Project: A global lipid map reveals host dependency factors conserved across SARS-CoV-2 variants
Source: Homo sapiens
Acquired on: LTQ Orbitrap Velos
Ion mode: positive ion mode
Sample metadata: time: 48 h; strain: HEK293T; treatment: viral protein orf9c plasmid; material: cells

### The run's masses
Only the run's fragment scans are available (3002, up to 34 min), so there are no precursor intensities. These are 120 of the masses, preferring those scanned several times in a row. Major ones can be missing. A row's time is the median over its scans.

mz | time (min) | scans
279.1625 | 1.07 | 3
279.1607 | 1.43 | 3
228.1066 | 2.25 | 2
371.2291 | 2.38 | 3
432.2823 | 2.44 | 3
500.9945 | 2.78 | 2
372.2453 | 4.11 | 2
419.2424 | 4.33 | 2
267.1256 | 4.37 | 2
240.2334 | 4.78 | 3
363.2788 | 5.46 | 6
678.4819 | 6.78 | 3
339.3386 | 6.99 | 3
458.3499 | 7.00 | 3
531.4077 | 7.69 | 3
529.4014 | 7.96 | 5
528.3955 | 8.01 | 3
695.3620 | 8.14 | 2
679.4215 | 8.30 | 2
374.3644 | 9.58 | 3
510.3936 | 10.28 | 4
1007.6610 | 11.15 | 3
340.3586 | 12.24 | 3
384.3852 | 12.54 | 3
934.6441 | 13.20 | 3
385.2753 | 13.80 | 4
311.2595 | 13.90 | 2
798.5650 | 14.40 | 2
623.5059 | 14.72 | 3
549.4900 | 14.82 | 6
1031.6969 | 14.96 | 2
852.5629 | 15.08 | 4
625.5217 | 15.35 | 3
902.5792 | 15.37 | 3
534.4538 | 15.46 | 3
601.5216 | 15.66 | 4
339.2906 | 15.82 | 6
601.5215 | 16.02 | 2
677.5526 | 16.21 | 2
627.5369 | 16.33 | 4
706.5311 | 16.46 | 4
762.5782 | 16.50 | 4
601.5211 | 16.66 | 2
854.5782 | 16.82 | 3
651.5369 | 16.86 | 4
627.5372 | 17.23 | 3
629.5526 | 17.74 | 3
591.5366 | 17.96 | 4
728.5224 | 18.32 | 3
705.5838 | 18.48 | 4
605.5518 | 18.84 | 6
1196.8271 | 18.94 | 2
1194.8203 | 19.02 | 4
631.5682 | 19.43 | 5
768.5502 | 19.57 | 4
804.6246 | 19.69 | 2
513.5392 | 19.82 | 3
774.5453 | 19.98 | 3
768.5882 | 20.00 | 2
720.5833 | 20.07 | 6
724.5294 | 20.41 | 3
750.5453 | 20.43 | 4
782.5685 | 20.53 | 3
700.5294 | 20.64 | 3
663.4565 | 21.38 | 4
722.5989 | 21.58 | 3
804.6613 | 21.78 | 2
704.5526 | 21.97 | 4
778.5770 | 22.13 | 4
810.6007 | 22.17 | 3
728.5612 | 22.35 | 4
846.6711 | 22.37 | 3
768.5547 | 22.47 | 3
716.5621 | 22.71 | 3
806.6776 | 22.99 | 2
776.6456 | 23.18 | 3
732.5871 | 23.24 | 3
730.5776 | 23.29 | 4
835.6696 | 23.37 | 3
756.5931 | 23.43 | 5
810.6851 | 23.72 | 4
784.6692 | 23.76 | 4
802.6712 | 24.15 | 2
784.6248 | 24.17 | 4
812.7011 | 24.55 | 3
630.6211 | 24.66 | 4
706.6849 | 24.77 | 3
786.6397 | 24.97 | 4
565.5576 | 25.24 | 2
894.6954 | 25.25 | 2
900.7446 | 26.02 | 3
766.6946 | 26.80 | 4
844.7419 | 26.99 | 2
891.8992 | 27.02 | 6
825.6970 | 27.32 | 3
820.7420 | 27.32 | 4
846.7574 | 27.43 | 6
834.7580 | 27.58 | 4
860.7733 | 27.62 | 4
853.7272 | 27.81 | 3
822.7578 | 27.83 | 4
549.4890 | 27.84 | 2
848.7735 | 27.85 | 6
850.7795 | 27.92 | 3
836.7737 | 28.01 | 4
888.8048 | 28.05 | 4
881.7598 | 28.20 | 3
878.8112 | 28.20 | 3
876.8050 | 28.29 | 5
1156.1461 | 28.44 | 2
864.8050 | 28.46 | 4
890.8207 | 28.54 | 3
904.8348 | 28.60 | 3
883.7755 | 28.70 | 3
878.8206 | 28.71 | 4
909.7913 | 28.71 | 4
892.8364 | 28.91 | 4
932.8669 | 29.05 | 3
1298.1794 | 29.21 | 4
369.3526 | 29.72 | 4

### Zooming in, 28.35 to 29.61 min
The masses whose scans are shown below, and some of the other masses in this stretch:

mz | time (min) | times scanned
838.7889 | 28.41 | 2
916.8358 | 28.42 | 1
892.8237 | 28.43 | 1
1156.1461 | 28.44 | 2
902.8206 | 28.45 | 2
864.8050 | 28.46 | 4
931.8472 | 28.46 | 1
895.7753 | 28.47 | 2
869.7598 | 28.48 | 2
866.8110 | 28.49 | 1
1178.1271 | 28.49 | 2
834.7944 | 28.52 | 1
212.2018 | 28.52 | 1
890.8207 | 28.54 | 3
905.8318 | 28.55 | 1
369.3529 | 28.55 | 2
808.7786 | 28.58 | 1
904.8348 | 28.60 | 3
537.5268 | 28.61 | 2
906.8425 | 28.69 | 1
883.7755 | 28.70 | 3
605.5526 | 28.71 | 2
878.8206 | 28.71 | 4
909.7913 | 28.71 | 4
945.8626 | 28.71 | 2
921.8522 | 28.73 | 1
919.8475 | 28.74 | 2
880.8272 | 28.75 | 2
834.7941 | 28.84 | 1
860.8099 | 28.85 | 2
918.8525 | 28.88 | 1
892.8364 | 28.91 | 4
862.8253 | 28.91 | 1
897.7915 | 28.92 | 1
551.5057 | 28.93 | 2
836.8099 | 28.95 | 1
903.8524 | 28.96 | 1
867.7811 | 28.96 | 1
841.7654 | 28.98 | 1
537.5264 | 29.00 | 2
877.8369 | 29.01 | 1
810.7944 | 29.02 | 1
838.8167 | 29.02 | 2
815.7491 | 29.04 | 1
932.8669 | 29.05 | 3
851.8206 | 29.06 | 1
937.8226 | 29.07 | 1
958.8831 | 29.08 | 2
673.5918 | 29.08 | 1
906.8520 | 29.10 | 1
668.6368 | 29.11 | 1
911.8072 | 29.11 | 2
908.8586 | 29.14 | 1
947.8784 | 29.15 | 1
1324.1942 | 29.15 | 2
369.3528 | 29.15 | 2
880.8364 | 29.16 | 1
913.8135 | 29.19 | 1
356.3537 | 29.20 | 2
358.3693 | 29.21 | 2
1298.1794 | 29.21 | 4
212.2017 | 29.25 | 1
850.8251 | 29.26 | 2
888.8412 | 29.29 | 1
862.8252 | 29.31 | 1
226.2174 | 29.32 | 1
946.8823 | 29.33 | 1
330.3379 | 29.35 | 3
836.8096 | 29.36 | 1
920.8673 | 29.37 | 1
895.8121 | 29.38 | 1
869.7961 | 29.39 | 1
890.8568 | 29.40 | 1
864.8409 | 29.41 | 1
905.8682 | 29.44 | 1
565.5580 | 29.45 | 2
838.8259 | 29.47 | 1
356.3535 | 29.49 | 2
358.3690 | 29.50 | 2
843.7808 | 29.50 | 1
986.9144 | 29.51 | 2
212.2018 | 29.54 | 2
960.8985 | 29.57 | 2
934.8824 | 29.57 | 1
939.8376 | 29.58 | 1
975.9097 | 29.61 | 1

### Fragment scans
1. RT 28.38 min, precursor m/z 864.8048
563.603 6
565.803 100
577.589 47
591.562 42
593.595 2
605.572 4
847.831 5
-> Tentative composition C54H106NO6+. This scan alone may not settle the call.

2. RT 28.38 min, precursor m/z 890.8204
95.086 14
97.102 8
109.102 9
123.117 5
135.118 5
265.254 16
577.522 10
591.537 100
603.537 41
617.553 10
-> Lipid: TG 53:2 (C56H104O6, [M+NH4]+).
Peak assignments:
  95.086 C7H11+
  97.102 C7H13+
  109.102 C8H13+
  123.117 C9H15+
  135.118 C10H15+
  265.254 C18H33O+
  577.522 C37H69O4+
  591.537 C38H71O4+
  603.537 C39H71O4+
  617.553 C40H73O4+

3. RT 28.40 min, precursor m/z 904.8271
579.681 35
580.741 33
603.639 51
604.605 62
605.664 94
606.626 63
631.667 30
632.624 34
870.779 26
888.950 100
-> Tentative composition C57H108NO6+. What was isolated is the M+2 isotope of that ion.

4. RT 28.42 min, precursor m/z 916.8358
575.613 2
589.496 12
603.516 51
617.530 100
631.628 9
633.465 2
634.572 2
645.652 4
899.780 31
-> The ion is C58H110NO6+. This scan alone may not settle the call. Some main peaks are unassigned, so the spectrum may be mixed.

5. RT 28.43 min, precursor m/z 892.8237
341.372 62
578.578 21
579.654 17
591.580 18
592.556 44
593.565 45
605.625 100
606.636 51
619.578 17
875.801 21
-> Tentative composition C56H108NO6+. What was isolated is the M+2 isotope of that ion.

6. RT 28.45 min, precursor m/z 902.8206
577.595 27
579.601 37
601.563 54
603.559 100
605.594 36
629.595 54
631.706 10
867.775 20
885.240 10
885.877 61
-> C57H108NO6+; most likely C57H104O6 as [M+NH4]+. No structure assigned.

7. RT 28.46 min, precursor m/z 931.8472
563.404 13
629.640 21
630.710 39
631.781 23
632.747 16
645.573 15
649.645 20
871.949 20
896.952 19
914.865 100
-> Tentative composition C58H111N2O6+. Another ion of the same compound would help confirm this.

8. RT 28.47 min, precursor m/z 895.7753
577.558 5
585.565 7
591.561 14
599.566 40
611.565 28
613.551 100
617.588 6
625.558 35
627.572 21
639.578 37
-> Comes out with scan 2, and the two masses fit one molecule, C56H104O6, as [M+NH4]+ there and [M+Na]+ here. The ion is then C56H104NaO6+.

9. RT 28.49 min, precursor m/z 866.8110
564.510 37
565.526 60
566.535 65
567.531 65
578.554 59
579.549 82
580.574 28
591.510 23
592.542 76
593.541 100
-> The ion is C54H106NO6+. What was isolated is the M+2 isotope of that ion.

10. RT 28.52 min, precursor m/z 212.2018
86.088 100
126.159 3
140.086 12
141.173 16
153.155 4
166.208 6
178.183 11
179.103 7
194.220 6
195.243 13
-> Tentative composition C13H26NO+. Some main peaks are unassigned, so the spectrum may be mixed.

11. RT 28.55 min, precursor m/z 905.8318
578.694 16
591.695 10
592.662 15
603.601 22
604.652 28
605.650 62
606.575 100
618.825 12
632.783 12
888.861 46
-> Tentative composition C56H109N2O6+. Another ion of the same compound would help confirm this.

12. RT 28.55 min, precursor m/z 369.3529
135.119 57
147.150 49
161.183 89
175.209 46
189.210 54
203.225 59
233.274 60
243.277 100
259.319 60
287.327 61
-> The ion is C27H45+. This scan alone may not settle the call. Some main peaks are unassigned, so the spectrum may be mixed.

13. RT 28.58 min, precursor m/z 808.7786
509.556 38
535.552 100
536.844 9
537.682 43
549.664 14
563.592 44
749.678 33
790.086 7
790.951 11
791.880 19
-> Tentative composition C51H102NO5+.

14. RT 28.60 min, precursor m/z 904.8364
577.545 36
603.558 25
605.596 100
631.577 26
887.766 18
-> The ion is C57H110NO6+. This scan alone may not settle the call.

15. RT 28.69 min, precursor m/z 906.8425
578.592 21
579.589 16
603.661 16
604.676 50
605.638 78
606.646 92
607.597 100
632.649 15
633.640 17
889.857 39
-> Tentative composition C57H110NO6+. What was isolated is the M+2 isotope of that ion.

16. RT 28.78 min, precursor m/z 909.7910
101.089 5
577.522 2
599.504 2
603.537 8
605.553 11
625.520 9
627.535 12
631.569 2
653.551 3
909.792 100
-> C57H106NaO6+; most likely C57H106O6 as [M+Na]+. No structure assigned. Class: Glycerolipids.
Peak assignments:
  577.522 C37H69O4+
  603.537 C39H71O4+
  605.553 C39H73O4+
  625.520 C39H70NaO4+
  631.569 C41H75O4+
  653.551 C41H74NaO4+
  909.792 C57H106NaO6+ precursor

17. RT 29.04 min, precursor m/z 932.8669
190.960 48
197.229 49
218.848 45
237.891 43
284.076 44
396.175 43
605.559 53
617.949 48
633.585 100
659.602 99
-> Tentative composition C59H114NO6+.

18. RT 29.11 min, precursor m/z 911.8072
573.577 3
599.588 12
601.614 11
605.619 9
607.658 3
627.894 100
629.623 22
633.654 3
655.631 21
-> The ion is C57H108NaO6+. This scan alone may not settle the call.

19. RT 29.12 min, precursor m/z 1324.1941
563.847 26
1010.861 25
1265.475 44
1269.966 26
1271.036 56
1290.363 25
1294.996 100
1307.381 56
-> The ion is C90H156NaO4+. Another ion of the same compound would help confirm this. Some main peaks are unassigned, so the spectrum may be mixed.

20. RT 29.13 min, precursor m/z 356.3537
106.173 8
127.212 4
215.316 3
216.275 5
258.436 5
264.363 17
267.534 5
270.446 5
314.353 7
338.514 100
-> The ion is C22H46NO2+. Some main peaks are unassigned, so the spectrum may be mixed.

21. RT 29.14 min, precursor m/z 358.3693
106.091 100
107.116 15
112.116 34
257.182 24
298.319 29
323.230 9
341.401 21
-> Tentative composition C22H48NO2+.

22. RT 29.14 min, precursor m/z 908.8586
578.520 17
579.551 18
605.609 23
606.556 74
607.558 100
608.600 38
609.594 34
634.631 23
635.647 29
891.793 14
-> The ion is C57H112NO6+. What was isolated is the M+2 isotope of that ion.

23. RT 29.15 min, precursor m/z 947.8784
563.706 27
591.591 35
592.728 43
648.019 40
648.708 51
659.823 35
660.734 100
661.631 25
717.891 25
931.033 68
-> Tentative composition C59H115N2O6+. Another ion of the same compound would help confirm this.

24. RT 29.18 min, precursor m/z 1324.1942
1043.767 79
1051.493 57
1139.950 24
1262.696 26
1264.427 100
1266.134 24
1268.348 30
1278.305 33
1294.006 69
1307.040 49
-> Tentative composition C90H156NaO4+. Another ion of the same compound would help confirm this.

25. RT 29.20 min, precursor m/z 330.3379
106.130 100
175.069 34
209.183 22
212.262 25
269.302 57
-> The ion is C20H44NO2+. Some main peaks are unassigned, so the spectrum may be mixed.

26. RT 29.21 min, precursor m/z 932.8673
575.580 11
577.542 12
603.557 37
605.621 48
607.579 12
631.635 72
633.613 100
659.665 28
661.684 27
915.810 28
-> Tentative composition C59H114NO6+.

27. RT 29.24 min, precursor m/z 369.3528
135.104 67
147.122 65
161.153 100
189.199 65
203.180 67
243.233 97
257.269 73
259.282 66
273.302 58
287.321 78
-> The ion is C27H45+. This scan alone may not settle the call. Some main peaks are unassigned, so the spectrum may be mixed.

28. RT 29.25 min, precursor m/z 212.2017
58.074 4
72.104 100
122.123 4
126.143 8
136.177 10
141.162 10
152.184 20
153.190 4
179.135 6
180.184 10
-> Tentative composition C13H26NO+. Some main peaks are unassigned, so the spectrum may be mixed.

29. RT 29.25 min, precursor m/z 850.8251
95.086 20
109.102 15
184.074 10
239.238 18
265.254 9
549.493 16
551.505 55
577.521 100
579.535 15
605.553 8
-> Tentative composition C54H108NO5+. This scan alone may not settle the call.

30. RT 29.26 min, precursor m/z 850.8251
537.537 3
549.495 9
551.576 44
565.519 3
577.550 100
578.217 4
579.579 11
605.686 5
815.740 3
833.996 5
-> Tentative composition C54H108NO5+. This scan alone may not settle the call. Some main peaks are unassigned, so the spectrum may be mixed.

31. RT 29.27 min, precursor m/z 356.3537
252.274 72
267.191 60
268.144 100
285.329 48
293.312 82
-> The ion is C22H46NO2+. Some main peaks are unassigned, so the spectrum may be mixed.

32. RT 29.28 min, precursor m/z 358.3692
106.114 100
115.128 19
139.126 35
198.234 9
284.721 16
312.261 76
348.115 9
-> Tentative composition C22H48NO2+. Some main peaks are unassigned, so the spectrum may be mixed.

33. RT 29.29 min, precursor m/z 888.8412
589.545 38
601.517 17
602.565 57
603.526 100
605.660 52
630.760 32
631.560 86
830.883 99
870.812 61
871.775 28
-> Tentative composition C57H110NO5+.

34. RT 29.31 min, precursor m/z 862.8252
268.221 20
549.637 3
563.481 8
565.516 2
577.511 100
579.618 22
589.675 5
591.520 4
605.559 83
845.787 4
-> The ion is C55H108NO5+.

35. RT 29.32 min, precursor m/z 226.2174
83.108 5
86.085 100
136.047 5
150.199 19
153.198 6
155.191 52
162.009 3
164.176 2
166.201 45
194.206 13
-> Tentative composition C14H28NO+. This scan alone may not settle the call. Some main peaks are unassigned, so the spectrum may be mixed.

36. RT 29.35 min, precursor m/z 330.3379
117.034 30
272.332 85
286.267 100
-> Tentative composition C20H44NO2+.

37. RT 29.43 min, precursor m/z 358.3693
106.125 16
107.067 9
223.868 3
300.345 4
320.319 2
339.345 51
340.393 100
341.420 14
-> Tentative composition C22H48NO2+.

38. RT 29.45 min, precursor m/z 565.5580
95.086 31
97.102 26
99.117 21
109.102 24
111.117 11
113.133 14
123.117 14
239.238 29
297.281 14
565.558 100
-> Tentative formulas, best first: C37H73O3+, score 0.85. Top candidate: [M+H]+ of C37H72O3. Assuming C37H73O3+: assigned product ions: 297.281 C19H37O2+, 239.238 C16H31O+, 123.117 C9H15+, 113.133 C8H17+, 111.117 C8H15+, 109.102 C8H13+, 99.117 C7H15+, 97.102 C7H13+, 95.086 C7H11+. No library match.

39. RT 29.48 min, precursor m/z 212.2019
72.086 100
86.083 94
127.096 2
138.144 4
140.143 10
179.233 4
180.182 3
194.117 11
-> Tentative composition C13H26NO+. This scan alone may not settle the call. Some main peaks are unassigned, so the spectrum may be mixed.

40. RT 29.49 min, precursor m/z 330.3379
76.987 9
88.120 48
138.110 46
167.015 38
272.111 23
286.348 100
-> Tentative composition C20H44NO2+. Some main peaks are unassigned, so the spectrum may be mixed.

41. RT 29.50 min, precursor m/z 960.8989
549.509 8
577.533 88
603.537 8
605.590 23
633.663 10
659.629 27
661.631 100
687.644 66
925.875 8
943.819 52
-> The ion is C61H118NO6+. This scan alone may not settle the call.

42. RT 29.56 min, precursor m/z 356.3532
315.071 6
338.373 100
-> The ion is C22H46NO2+. Some main peaks are unassigned, so the spectrum may be mixed.

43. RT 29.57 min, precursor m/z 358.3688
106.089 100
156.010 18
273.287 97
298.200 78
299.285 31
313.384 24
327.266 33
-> Tentative composition C22H48NO2+.

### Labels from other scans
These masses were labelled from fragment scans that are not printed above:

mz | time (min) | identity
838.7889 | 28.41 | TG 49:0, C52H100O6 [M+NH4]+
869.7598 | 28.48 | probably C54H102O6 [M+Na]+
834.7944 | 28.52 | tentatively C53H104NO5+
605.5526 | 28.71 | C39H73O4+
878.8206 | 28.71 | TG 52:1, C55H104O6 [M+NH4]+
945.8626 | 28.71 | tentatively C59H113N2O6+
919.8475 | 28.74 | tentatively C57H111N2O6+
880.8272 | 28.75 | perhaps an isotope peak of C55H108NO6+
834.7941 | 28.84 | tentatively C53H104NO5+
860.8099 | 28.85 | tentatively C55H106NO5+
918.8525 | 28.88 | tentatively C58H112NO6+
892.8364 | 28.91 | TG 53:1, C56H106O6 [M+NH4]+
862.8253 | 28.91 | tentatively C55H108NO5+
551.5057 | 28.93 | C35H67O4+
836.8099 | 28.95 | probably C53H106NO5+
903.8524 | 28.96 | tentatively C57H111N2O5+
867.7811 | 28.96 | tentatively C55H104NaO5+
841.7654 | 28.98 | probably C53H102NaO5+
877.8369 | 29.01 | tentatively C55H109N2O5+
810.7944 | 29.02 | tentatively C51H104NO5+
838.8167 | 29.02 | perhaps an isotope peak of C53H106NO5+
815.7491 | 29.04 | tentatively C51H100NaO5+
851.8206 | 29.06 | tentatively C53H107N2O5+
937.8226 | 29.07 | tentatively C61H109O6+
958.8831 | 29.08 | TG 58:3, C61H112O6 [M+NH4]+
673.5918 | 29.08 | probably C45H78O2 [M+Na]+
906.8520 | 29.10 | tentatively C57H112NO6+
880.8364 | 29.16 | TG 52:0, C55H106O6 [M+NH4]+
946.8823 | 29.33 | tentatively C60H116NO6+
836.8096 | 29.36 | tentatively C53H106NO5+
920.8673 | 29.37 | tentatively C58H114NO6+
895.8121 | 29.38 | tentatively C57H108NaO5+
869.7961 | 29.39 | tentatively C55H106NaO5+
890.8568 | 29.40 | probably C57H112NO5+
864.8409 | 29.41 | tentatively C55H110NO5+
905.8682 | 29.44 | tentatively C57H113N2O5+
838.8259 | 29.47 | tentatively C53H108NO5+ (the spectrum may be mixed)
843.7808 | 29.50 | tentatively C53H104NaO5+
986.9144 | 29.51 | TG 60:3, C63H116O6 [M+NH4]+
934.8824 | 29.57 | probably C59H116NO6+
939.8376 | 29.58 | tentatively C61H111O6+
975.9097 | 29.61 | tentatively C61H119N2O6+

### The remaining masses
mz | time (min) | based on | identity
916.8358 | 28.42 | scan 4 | probably C58H110NO6+ (the spectrum may be mixed)
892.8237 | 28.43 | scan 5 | perhaps an isotope peak of C56H108NO6+
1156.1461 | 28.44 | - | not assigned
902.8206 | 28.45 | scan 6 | probably C57H104O6 [M+NH4]+
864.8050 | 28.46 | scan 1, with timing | probably [M+NH4]+ of the molecule that gives 869.7598 (C54H102O6)
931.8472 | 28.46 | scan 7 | tentatively C58H111N2O6+
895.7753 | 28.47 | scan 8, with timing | probably [M+Na]+ of the molecule that gives 890.8207 (TG 53:2)
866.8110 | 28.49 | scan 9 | perhaps an isotope peak of C54H106NO6+
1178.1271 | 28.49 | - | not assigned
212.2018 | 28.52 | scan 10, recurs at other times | tentatively C13H26NO+ (the spectrum may be mixed) (perhaps background, or a peak's tail)
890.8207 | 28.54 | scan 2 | TG 53:2, C56H104O6 [M+NH4]+
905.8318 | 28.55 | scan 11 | tentatively C56H109N2O6+
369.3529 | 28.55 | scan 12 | probably C27H45+ (the spectrum may be mixed)
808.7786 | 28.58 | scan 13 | tentatively C51H102NO5+
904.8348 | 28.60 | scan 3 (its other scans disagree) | perhaps an isotope peak of C57H108NO6+
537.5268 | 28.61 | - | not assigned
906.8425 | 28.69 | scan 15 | perhaps an isotope peak of C57H110NO6+
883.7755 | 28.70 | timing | probably [M+Na]+ of the molecule that gives 878.8206 (TG 52:1)
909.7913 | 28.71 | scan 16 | probably C57H106O6 [M+Na]+
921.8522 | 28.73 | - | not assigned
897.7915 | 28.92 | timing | probably [M+Na]+ of the molecule that gives 892.8364 (TG 53:1)
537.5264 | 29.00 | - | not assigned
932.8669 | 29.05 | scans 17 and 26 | tentatively C59H114NO6+
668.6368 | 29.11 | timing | probably [M+NH4]+ of the molecule that gives 673.5918 (C45H78O2)
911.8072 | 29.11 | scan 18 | probably C57H108NaO6+
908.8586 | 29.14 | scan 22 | perhaps an isotope peak of C57H112NO6+
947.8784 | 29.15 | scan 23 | tentatively C59H115N2O6+
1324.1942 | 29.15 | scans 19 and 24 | probably C90H156NaO4+ (the spectrum may be mixed)
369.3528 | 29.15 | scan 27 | probably C27H45+ (the spectrum may be mixed)
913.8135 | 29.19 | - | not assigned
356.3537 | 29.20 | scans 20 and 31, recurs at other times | probably C22H46NO2+ (the spectrum may be mixed) (perhaps background, or a peak's tail)
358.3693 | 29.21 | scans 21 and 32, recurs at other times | tentatively C22H48NO2+ (perhaps background, or a peak's tail)
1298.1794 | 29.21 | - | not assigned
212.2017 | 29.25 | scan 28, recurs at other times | tentatively C13H26NO+ (the spectrum may be mixed) (perhaps background, or a peak's tail)
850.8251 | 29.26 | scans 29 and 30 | tentatively C54H108NO5+
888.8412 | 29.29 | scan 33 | tentatively C57H110NO5+
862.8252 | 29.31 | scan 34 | probably C55H108NO5+
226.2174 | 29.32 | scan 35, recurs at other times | tentatively C14H28NO+ (the spectrum may be mixed) (perhaps background, or a peak's tail)
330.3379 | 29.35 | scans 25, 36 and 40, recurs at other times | probably C20H44NO2+ (the spectrum may be mixed) (perhaps background, or a peak's tail)
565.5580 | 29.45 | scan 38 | not assigned
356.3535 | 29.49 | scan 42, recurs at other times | probably C22H46NO2+ (the spectrum may be mixed) (perhaps background, or a peak's tail)
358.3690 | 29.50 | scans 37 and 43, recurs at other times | tentatively C22H48NO2+ (perhaps background, or a peak's tail)
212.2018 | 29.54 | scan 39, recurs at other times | tentatively C13H26NO+ (the spectrum may be mixed) (perhaps background, or a peak's tail)
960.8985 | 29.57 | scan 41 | probably C61H118NO6+

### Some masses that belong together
- At 28.48 min, 2 masses probably come from one molecule, C54H102O6: 869.7598 [M+Na]+ and 864.8050 [M+NH4]+.
- At 28.54 min, 2 masses probably come from one molecule, TG 53:2 (C56H104O6): 890.8207 [M+NH4]+ and 895.7753 [M+Na]+.
- At 28.71 min, 2 masses probably come from one molecule, TG 52:1 (C55H104O6): 878.8206 [M+NH4]+ and 883.7755 [M+Na]+.
- At 28.91 min, 2 masses probably come from one molecule, TG 53:1 (C56H106O6): 892.8364 [M+NH4]+ and 897.7915 [M+Na]+.
- At 29.08 min, 2 masses probably come from one molecule, C45H78O2: 673.5918 [M+Na]+ and 668.6368 [M+NH4]+.